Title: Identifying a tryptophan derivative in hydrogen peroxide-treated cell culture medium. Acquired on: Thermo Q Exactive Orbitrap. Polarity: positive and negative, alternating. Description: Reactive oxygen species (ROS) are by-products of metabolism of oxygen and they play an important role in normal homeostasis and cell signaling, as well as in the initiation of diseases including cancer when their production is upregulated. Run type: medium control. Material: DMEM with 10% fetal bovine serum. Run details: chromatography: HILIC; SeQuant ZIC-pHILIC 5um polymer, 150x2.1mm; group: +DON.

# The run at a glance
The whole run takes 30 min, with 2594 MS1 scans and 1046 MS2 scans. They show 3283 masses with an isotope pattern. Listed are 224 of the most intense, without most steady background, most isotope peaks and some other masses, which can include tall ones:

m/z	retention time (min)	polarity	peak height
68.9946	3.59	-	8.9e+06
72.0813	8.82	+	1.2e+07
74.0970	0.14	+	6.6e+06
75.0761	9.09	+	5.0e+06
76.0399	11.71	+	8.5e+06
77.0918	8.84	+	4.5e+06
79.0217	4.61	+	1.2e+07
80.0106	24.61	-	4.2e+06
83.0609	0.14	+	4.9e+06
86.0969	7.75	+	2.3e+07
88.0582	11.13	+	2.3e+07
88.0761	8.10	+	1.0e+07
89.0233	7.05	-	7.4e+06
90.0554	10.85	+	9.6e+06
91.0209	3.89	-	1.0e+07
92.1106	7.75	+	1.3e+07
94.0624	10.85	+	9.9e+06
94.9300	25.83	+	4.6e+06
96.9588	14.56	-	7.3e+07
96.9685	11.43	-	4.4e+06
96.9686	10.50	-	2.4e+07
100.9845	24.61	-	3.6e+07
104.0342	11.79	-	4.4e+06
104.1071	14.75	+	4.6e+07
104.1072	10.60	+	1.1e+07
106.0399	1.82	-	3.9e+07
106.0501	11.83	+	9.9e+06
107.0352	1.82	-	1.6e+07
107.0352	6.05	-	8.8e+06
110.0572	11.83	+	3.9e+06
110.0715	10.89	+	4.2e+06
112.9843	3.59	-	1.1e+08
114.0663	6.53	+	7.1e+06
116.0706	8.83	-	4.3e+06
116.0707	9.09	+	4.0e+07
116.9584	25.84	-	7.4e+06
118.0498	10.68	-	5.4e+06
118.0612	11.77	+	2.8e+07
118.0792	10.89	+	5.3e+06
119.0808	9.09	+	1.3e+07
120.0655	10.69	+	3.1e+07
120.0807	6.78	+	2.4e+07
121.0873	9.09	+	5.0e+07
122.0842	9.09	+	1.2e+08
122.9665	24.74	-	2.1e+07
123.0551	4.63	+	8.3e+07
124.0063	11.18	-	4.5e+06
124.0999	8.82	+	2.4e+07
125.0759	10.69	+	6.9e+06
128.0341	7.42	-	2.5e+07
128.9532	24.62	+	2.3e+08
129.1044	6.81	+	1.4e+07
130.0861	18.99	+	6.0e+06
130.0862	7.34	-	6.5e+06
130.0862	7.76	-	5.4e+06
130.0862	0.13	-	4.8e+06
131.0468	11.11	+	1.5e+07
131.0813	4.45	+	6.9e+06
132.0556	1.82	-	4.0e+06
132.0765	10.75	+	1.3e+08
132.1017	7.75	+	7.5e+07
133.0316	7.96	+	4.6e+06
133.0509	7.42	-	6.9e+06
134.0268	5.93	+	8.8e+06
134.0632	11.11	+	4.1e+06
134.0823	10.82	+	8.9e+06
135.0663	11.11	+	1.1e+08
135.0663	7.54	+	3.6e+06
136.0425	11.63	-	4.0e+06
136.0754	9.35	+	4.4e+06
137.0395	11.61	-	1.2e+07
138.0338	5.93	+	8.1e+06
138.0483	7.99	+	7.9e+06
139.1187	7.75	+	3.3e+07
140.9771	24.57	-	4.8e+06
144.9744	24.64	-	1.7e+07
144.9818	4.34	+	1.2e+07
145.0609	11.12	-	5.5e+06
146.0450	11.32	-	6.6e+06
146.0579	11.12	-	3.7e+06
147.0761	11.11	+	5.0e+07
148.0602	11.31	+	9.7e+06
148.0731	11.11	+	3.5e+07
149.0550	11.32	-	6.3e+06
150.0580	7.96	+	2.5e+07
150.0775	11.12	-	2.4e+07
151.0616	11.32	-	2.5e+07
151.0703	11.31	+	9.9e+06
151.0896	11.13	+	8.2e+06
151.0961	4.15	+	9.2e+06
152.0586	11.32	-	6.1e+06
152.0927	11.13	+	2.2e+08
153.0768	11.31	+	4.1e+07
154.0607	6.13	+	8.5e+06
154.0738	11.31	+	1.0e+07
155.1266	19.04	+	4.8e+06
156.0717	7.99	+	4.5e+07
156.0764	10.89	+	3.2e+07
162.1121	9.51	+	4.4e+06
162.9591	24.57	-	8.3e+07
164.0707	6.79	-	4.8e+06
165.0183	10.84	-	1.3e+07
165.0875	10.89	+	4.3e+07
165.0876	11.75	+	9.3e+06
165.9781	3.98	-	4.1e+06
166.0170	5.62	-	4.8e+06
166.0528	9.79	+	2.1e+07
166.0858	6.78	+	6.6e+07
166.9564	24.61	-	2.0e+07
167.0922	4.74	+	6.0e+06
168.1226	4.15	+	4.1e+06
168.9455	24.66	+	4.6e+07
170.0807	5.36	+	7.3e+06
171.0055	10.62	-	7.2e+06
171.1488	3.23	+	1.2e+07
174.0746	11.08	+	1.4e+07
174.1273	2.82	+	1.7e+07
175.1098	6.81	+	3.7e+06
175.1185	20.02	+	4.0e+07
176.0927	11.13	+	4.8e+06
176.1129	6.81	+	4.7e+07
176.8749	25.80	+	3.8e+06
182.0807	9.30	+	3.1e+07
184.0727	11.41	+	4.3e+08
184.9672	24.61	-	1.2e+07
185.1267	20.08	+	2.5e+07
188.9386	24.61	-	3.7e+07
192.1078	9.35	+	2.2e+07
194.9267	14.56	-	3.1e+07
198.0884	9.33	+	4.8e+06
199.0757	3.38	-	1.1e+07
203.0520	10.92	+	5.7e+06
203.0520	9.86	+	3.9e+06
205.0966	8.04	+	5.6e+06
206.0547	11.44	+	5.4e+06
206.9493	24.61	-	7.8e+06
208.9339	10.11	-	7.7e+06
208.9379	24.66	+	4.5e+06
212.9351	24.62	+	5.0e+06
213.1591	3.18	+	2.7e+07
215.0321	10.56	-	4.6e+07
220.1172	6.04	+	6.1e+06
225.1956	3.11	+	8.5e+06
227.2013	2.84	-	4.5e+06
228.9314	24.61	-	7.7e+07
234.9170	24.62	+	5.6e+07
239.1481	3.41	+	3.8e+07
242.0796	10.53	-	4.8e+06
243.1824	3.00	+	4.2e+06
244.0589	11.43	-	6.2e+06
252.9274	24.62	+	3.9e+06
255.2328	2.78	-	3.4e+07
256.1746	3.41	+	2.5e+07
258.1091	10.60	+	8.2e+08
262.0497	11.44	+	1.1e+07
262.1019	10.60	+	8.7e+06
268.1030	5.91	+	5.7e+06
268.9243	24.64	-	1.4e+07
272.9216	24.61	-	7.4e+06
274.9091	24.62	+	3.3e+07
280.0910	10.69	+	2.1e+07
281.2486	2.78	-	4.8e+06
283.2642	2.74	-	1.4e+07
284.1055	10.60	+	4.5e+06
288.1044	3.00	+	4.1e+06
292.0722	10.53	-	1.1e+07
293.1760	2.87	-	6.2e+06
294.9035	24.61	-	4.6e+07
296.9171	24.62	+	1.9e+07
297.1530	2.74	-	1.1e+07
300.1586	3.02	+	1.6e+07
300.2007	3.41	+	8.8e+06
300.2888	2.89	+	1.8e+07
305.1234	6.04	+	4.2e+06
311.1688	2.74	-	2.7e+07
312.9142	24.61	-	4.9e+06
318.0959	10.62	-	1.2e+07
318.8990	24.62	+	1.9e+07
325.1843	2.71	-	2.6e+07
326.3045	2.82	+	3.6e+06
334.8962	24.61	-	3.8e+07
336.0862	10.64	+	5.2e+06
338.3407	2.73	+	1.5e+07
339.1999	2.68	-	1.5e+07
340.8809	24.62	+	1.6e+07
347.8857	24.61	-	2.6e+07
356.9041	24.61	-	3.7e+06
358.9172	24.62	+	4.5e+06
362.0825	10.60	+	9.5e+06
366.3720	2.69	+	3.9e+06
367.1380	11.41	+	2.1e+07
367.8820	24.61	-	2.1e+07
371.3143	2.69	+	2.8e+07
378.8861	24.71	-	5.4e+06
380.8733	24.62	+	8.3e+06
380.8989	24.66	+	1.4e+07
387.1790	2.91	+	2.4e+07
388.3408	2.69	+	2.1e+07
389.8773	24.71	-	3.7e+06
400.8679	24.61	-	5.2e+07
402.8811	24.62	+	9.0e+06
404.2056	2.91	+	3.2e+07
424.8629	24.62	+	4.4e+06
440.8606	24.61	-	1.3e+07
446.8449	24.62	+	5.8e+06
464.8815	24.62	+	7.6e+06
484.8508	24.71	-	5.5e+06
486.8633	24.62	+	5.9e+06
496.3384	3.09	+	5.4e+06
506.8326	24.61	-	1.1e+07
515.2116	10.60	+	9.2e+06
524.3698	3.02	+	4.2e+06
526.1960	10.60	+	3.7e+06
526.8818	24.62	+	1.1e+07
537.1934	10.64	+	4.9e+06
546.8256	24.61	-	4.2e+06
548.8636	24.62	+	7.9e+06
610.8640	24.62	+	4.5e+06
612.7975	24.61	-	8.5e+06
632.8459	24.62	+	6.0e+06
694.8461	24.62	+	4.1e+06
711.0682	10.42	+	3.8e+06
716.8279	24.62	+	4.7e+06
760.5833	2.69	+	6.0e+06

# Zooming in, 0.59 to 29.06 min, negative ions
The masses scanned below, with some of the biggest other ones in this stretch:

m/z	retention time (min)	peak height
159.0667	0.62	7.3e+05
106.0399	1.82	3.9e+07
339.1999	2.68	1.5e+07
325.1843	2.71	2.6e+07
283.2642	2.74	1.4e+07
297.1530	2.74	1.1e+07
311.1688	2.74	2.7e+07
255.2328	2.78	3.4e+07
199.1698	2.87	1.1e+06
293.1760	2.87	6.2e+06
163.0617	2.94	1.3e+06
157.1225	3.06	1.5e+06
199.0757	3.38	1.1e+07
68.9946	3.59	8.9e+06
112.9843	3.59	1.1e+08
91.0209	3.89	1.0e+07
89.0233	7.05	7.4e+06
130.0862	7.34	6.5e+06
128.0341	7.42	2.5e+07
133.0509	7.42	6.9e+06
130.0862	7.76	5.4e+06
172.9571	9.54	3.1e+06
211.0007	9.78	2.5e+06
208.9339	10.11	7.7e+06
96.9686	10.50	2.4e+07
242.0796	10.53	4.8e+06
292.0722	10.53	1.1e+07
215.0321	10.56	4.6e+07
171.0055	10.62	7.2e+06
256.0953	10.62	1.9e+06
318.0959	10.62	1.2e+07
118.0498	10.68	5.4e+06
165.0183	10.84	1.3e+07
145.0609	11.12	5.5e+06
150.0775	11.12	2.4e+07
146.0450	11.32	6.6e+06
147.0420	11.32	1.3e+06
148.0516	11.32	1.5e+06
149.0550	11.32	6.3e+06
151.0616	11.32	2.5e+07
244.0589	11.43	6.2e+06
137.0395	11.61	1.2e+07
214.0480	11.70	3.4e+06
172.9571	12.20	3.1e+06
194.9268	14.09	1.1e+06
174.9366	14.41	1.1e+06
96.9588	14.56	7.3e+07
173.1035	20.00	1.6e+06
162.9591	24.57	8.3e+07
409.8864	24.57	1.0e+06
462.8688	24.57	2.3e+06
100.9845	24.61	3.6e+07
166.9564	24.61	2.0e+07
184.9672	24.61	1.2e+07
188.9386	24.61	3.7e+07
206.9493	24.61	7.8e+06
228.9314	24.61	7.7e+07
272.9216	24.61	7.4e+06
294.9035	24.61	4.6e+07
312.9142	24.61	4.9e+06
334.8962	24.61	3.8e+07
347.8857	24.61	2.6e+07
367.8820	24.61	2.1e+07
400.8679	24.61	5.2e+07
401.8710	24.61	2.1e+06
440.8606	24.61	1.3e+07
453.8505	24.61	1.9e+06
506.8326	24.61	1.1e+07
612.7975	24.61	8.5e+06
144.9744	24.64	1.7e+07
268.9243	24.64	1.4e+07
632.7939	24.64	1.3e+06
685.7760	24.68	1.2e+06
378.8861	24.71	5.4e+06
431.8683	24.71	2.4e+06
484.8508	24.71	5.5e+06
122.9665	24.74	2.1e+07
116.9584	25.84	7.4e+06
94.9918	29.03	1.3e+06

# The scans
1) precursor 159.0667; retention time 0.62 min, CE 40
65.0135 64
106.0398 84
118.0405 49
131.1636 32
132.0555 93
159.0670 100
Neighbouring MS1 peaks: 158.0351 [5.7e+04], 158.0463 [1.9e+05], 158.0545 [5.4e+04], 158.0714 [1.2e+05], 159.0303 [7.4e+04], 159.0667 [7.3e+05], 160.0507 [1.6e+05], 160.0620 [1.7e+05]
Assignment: Tentative composition C7H11O4-. Much of the strong signal is not assigned to this ion.

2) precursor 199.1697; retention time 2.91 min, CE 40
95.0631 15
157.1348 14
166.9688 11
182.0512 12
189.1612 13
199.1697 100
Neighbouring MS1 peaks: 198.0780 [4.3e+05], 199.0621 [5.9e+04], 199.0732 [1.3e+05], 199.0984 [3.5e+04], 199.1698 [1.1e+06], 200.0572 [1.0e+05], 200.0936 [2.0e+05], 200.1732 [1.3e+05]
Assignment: Tentative composition C12H23O2-.

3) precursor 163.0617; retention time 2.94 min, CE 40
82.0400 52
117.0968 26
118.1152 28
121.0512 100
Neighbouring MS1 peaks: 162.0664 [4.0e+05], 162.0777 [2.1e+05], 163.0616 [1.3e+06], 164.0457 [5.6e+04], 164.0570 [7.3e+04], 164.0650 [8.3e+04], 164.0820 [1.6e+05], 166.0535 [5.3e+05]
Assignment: Composition C7H7N4O-; not identified further. This scan alone may not settle the call.

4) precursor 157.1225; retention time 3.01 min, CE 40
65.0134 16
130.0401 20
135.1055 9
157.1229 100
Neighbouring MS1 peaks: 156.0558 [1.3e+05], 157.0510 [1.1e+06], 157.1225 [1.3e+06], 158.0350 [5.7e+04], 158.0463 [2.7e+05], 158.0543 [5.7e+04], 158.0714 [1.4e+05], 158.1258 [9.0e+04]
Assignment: Composition C9H17O2-; not identified further. This scan alone may not settle the call.

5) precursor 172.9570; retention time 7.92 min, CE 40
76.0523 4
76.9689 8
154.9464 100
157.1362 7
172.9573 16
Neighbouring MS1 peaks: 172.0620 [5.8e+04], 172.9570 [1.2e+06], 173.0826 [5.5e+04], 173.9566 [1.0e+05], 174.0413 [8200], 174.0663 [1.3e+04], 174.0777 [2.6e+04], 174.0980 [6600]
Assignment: Likely inorganic or metal-containing ion. Estimated probability 0.65.

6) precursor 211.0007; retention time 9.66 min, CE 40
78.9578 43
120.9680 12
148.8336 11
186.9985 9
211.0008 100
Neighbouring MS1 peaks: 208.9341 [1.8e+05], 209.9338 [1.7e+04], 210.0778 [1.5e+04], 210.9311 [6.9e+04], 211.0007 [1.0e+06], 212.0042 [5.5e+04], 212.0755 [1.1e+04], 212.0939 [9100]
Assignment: Tentative composition C5H8O7P-. This scan alone may not settle the call.

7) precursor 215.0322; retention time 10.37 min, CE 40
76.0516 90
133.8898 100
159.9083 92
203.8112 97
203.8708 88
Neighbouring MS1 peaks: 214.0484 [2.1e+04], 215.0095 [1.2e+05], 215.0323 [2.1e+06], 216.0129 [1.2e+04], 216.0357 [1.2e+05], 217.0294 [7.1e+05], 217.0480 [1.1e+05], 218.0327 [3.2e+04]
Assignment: Tentative composition C5H12O7P-. Much of the strong signal is not assigned to this ion.

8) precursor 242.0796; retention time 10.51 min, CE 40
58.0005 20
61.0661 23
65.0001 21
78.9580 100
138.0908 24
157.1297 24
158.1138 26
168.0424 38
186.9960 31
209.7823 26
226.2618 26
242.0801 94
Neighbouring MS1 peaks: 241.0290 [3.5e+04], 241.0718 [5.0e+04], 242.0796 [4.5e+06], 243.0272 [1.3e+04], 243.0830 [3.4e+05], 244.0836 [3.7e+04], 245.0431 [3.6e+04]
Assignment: Composition C7H17NO6P-; not identified further. This scan alone may not settle the call.

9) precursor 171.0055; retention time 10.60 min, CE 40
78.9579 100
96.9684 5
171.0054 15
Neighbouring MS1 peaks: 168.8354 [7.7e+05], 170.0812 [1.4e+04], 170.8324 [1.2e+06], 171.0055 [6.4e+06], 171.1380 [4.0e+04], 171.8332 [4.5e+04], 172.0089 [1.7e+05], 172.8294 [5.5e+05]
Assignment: Tentative composition C3H8O6P-.

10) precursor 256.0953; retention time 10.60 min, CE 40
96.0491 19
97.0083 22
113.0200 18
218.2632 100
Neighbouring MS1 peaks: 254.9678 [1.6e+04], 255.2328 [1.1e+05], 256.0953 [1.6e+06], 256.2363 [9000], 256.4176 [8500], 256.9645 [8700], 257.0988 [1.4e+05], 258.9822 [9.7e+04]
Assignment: Tentative composition C8H19NO6P-. Much of the strong signal is not assigned to this ion.

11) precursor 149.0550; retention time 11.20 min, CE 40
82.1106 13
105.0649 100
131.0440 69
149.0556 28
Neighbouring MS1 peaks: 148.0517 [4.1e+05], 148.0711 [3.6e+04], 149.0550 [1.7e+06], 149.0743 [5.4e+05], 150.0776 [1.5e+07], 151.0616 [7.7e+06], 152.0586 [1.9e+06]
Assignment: Tentative composition C6H11O2S-. What was isolated is the M+2 isotope of that ion.

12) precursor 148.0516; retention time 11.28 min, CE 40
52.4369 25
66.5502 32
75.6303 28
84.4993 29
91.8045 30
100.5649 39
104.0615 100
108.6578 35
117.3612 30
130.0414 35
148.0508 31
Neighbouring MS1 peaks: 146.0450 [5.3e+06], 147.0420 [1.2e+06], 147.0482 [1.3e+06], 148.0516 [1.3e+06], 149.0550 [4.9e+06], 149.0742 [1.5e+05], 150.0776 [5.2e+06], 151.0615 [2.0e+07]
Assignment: Tentative composition C6H11O2S-. What was isolated is the M+1 isotope of that ion.

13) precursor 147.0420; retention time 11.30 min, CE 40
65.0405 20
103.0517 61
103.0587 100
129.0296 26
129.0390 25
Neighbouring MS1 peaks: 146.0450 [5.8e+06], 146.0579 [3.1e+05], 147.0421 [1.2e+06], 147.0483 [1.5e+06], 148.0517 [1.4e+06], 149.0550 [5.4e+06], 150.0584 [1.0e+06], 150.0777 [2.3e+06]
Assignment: Losses from the precursor: CO2 to 103.0517. The spectrum may be mixed.

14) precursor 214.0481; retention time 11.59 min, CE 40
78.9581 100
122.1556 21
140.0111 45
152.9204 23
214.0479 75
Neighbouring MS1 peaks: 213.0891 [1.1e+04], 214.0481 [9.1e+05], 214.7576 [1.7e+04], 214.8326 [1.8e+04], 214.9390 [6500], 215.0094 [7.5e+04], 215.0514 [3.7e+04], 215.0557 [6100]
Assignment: Tentative composition C5H13NO6P-.

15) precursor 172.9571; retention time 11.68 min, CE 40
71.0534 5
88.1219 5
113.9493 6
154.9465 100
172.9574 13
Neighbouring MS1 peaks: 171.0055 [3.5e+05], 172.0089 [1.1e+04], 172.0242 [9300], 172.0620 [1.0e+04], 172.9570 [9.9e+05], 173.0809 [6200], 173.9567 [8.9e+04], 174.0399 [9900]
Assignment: Likely inorganic or metal-containing ion. Estimated probability 0.65.

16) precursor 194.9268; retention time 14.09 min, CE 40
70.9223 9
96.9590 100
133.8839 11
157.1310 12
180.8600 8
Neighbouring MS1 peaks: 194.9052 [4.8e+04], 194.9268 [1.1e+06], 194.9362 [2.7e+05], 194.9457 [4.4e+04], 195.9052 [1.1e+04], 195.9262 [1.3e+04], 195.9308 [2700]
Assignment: Likely inorganic or metal-containing ion. Estimated probability 0.65.

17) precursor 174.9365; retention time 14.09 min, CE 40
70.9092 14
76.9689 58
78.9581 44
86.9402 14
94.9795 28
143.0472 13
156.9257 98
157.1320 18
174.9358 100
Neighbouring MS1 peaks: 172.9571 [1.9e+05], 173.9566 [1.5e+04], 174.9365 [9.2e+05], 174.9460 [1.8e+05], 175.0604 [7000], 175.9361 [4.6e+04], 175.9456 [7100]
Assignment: Likely inorganic or metal-containing ion. Estimated probability 0.80.

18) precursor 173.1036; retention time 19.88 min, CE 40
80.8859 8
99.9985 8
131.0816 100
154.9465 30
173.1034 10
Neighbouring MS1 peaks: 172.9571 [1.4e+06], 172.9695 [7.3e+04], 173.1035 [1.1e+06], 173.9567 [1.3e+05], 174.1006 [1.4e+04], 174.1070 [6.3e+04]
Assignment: Composition C6H13N4O2-; not identified further. This scan alone may not settle the call. The spectrum may be mixed.

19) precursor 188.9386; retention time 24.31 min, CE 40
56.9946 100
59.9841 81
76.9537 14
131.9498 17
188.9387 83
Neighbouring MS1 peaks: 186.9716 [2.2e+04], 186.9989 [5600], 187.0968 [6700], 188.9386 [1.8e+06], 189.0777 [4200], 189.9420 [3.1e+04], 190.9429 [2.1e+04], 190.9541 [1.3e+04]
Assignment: Likely inorganic or metal-containing ion. Estimated probability 0.65.

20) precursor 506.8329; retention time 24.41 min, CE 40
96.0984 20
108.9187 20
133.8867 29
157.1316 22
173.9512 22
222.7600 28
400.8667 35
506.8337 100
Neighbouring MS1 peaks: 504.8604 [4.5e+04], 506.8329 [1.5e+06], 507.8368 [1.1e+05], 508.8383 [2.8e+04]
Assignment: Likely inorganic or metal-containing ion. Estimated probability 0.65.

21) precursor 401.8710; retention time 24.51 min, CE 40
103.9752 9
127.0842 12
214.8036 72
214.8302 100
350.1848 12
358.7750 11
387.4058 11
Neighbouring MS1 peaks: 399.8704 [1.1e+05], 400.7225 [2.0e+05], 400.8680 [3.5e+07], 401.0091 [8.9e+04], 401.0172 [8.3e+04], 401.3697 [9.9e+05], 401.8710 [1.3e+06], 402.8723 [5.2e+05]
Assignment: Likely inorganic or metal-containing ion. Estimated probability 0.65.

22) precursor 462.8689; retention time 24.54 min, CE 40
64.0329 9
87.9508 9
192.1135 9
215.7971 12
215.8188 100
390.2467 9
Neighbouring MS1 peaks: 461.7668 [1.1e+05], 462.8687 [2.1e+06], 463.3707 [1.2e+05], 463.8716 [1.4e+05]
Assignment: Likely inorganic or metal-containing ion. Estimated probability 0.65.

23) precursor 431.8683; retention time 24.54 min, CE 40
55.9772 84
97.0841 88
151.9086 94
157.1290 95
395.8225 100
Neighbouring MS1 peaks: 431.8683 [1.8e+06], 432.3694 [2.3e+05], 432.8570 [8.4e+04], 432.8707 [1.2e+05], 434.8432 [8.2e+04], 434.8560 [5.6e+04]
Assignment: Likely inorganic or metal-containing ion. Estimated probability 0.65.

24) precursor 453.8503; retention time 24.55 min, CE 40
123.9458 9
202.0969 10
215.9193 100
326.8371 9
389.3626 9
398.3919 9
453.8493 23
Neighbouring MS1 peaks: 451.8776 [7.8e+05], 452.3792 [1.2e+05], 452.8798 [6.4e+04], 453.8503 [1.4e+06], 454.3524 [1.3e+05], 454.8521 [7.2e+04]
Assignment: Likely inorganic or metal-containing ion. Estimated probability 0.65.

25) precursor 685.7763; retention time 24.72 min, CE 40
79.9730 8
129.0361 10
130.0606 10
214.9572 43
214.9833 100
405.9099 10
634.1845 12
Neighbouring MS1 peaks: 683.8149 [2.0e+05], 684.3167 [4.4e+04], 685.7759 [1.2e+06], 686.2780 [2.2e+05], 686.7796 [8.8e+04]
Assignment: Likely inorganic or metal-containing ion. Estimated probability 0.65.

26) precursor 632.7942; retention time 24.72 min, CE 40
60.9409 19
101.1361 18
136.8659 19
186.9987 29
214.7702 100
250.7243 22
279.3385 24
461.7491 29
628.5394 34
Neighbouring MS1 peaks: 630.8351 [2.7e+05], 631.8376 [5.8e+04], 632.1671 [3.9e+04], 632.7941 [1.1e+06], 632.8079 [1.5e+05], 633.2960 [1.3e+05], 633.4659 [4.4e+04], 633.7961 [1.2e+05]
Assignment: Likely inorganic or metal-containing ion. Estimated probability 0.65.

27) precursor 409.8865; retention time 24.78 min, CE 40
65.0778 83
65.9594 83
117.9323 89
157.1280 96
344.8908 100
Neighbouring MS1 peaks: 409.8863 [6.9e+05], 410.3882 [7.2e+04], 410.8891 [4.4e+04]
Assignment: Likely inorganic or metal-containing ion. Estimated probability 0.65.

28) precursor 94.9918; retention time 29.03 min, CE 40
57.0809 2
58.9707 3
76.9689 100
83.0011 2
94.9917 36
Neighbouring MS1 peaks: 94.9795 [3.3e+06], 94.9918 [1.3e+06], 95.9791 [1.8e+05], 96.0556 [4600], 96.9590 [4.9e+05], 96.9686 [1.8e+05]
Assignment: Likely inorganic or metal-containing ion. Estimated probability 0.65. The spectrum may be mixed.

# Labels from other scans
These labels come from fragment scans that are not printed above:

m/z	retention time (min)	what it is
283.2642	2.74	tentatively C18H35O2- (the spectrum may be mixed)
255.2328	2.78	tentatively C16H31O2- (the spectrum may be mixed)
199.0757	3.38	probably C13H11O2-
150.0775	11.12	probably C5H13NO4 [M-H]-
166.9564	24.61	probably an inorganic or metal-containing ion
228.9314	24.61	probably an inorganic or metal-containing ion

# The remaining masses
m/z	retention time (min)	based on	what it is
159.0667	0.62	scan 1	tentatively C7H11O4- (the spectrum may be mixed)
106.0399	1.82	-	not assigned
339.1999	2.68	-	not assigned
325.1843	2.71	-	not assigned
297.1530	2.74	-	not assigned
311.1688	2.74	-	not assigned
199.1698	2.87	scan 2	tentatively C12H23O2-
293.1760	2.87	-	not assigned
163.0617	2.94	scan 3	probably C7H7N4O-
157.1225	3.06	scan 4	probably C9H17O2-
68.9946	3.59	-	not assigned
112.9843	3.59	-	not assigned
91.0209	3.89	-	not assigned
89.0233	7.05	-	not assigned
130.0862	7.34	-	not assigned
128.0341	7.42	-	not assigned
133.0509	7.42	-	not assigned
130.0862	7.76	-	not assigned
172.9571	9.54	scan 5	probably an inorganic or metal-containing ion
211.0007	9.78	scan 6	tentatively C5H8O7P-
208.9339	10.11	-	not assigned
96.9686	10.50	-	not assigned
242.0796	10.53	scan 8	probably C7H17NO6P-
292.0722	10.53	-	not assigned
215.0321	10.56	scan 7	tentatively C5H12O7P- (the spectrum may be mixed)
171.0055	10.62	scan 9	tentatively C3H8O6P-
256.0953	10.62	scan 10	tentatively C8H19NO6P- (the spectrum may be mixed)
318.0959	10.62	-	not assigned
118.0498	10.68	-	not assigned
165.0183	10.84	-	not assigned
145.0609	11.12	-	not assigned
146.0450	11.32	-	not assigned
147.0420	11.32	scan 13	not assigned
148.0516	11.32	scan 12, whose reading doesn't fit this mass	not assigned
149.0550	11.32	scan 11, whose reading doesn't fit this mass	not assigned
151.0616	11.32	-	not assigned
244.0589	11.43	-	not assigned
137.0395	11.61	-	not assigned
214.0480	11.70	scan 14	tentatively C5H13NO6P-
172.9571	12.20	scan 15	probably an inorganic or metal-containing ion
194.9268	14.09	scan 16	probably an inorganic or metal-containing ion
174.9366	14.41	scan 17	probably an inorganic or metal-containing ion
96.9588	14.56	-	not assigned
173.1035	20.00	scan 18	probably C6H13N4O2- (the spectrum may be mixed)
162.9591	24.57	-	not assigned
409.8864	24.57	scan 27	probably an inorganic or metal-containing ion
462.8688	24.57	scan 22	probably an inorganic or metal-containing ion
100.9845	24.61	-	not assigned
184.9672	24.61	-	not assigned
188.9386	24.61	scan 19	probably an inorganic or metal-containing ion
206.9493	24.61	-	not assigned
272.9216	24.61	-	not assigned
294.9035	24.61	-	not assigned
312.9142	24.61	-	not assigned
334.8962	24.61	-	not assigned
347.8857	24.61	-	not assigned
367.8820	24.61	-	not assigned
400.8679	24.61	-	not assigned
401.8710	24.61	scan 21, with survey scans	probably an isotope peak of 400.8679
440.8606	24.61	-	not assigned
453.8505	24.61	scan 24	probably an inorganic or metal-containing ion
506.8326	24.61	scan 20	probably an inorganic or metal-containing ion
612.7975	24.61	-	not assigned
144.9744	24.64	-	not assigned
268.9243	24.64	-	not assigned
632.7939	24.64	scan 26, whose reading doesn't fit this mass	not assigned
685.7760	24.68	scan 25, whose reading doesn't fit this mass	not assigned
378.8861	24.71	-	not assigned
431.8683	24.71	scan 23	probably an inorganic or metal-containing ion
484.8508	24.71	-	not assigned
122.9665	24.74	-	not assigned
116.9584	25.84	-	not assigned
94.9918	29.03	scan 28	probably an inorganic or metal-containing ion